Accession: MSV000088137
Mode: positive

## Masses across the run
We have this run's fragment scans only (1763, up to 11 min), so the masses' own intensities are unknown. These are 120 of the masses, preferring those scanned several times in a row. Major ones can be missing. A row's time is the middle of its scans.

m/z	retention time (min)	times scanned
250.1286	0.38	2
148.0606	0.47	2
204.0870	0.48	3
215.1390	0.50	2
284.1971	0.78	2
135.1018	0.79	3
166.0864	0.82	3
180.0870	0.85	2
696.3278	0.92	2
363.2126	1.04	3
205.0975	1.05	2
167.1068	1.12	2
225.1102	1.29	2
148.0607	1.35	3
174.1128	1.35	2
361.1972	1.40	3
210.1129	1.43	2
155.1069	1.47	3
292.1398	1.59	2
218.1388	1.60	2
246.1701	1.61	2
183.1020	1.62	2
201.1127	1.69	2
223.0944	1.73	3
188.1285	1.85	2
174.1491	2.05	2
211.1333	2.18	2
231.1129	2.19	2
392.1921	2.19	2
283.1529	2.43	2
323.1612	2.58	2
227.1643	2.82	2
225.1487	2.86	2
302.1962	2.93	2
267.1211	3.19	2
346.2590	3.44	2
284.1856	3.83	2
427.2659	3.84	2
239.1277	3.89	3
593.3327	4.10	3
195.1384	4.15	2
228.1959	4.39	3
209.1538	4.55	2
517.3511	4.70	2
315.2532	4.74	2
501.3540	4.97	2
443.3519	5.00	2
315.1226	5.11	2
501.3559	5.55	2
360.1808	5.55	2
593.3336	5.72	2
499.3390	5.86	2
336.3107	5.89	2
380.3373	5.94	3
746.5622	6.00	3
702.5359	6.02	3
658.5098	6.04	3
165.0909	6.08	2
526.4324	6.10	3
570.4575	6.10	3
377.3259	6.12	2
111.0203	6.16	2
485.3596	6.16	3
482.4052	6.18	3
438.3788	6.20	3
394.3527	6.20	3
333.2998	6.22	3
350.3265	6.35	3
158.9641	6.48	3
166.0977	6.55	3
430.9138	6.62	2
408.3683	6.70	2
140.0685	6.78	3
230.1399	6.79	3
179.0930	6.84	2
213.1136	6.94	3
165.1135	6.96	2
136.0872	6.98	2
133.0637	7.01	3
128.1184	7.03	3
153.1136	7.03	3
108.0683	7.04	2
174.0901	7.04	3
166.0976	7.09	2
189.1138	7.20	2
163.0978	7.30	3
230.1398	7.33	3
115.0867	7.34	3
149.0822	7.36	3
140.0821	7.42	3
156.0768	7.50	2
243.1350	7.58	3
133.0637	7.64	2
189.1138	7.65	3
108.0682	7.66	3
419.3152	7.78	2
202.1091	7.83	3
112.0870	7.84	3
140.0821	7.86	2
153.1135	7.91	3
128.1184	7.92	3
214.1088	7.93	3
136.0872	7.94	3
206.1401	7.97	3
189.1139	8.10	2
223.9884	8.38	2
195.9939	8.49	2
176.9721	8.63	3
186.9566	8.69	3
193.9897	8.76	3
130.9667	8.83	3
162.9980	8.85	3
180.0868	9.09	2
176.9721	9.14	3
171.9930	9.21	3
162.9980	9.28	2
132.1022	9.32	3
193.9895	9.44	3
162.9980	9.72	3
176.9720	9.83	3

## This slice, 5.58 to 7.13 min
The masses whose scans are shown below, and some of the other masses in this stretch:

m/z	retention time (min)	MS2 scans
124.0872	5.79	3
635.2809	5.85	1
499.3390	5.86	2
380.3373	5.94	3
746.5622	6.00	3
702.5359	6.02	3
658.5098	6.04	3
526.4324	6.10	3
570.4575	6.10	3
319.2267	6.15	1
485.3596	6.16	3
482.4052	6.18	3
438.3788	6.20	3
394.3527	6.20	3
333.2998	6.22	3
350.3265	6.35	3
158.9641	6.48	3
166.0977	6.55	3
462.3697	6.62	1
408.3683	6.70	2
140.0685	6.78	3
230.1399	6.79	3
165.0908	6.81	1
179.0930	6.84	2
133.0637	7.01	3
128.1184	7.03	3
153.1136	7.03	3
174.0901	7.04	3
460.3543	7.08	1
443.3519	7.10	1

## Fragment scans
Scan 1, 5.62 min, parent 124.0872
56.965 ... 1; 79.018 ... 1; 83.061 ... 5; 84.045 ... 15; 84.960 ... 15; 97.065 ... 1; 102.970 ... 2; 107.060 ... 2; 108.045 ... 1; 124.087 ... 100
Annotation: Ion formula probably C6H10N3+. The call may need more than this one scan.

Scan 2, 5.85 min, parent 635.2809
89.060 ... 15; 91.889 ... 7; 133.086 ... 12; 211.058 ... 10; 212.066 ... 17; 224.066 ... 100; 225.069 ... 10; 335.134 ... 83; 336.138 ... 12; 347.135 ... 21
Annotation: Fragments with one fitting formula: 133.086 C6H13O3+, 89.060 C4H9O2+. No formula scored well. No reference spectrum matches.

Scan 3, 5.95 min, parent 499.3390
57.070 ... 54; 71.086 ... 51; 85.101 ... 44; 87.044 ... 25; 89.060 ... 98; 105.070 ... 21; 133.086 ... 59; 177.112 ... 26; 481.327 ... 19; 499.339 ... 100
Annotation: Ion C29H48NaO5+, likely [M+Na]+ of C29H48O5; structure open. This ion alone may not settle the call.
Peak assignments:
- 57.070: C4H9+
- 71.086: C5H11+
- 85.101: C6H13+
- 87.044: C4H7O2+
- 105.070: C8H9+
- 481.327: C29H46NaO4+ loss of H2O
- 499.339: C29H48NaO5+ (precursor)

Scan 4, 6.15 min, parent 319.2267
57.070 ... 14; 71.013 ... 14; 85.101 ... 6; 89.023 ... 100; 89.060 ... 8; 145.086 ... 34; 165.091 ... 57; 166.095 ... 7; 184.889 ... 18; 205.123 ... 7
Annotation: Ion C20H31O3+, likely [M+H]+ of C20H30O3; structure open.
Peak assignments:
- 57.070: C4H9+
- 71.013: C3H3O2+
- 85.101: C6H13+
- 89.023: C3H5O3+
- 145.086: C7H13O3+ loss of C13H18
- 165.091: C10H13O2+ loss of C10H18O
- 205.123: C13H17O2+ loss of C7H14O
Structure candidates for C20H30O3 [M+H]+, most likely first:
- CC(=O)C(C)CCCC1(C)CCc2c(C)c(O)c(C)c(C)c2O1 (0.10)
- Cc1c(C)c2c(c(C)c1O)CC(C)C(C)(C1CC(C)CCO1)O2 (0.06)
- something else (0.84)

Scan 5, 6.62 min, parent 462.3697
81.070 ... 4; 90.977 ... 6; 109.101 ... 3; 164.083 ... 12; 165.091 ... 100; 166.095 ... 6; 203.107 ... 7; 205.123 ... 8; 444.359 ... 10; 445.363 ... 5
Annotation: Neutral losses: H2O to 444.359. Formula candidates: C27H48N3O3+ 0.84; C25H53NO4P+ 0.16. Top candidate: [M+H]+ of C27H47N3O3. Assuming C27H48N3O3+: assigned ions: 444.359 C27H46N3O2+, 205.123 C13H17O2+, 203.107 C13H15O2+, 165.091 C10H13O2+. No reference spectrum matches.

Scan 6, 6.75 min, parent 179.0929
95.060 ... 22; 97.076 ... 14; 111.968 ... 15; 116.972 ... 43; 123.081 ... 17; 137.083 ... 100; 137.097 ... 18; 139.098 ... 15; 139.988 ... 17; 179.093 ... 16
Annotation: Ion formula probably C8H11N4O+.
Peak assignments:
- 95.060: C5H7N2+ loss of C3H4N2O
- 97.076: C5H9N2+ loss of C3H2N2O
- 137.083: C6H9N4+ loss of C2H2O
- 179.093: C8H11N4O+ (precursor)

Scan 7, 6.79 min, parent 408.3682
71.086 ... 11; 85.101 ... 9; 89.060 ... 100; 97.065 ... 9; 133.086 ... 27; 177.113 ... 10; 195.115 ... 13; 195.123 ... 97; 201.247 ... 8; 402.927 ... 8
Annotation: Ion C22H50NO5+, likely [M+NH4]+ of C22H46O5; structure open. Likely class: Organooxygen compounds.
Peak assignments:
- 71.086: C5H11+
- 85.101: C6H13+
- 97.065: C6H9O+
- 195.123: C8H19O5+
Structure candidates for C22H46O5 [M+NH4]+, most likely first:
- 2-[2-[2-(2-tetradecoxyethoxy)ethoxy]ethoxy]ethanol, CCCCCCCCCCCCCCOCCOCCOCCOCCO (0.30)
- CCCCCCCCCCCCC(C)OCCOCCOCCOCCO (in silico) (0.03)
- something else (0.67)

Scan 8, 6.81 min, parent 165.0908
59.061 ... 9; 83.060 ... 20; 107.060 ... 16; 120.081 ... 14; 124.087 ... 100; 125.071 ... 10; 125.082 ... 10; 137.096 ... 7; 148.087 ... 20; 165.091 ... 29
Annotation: Fragments with one fitting formula: 148.087 C8H10N3+, 137.096 C9H13O+, 125.071 C6H9N2O+, 124.087 C6H10N3+, 120.081 C8H10N+, 107.060 C6H7N2+, 59.061 C2H7N2+. No formula scored well. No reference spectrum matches.

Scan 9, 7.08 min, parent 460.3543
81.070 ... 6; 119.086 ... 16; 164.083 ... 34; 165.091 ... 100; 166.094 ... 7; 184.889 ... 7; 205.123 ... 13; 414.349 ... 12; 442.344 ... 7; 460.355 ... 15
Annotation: Neutral losses: CH2O2 to 414.349. Formula candidates: C27H46N3O3+ 0.70; C25H51NO4P+ 0.30. Top candidate: [M+H]+ of C27H45N3O3. Assuming C27H46N3O3+: fragments: 442.344 C27H44N3O2+, 414.349 C26H44N3O+, 205.123 C13H17O2+, 165.091 C10H13O2+, 119.086 C9H11+, 81.070 C6H9+. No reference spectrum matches.

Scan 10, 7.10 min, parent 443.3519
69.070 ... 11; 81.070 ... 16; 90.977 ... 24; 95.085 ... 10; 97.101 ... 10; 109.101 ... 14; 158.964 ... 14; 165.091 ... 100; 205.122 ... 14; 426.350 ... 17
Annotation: Ion C29H47O3+, likely [M+H]+ of C29H46O3; structure open.
Peak assignments:
- 69.070: C5H9+
- 81.070: C6H9+
- 95.085: C7H11+
- 97.101: C7H13+
- 109.101: C8H13+
- 165.091: C10H13O2+
- 205.122: C13H17O2+
- 426.350: C29H46O2+•

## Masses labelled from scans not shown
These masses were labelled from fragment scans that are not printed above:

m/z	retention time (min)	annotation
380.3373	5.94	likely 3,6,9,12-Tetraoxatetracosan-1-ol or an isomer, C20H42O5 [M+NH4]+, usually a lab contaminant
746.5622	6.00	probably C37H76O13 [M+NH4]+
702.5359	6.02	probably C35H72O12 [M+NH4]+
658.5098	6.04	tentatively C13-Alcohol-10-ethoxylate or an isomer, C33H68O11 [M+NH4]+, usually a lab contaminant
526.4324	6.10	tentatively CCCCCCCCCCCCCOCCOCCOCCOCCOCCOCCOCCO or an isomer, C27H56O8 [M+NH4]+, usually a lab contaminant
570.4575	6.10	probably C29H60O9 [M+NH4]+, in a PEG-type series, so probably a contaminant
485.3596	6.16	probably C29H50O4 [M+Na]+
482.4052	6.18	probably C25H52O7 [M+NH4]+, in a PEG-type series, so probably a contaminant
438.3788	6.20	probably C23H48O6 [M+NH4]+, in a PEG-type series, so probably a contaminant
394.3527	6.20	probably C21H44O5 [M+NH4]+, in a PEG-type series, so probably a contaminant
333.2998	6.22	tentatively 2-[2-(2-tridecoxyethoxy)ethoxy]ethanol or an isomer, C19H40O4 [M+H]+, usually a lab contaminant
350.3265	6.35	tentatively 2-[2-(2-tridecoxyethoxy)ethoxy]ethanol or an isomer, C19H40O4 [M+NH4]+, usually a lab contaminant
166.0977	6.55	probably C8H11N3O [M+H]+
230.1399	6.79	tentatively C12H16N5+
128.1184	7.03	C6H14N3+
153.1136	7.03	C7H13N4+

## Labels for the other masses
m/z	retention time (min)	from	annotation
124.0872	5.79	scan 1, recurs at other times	tentatively C6H10N3+ (perhaps background, or a peak's tail)
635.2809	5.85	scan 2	not assigned
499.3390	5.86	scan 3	probably C29H48O5 [M+Na]+
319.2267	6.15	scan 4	probably C20H30O3 [M+H]+
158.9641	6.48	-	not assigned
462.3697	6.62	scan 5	not assigned
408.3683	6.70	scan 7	probably C22H46O5 [M+NH4]+
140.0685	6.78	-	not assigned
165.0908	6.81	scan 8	not assigned
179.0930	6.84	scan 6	tentatively C8H11N4O+
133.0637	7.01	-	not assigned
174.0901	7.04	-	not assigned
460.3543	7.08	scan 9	not assigned
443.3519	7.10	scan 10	probably C29H46O3 [M+H]+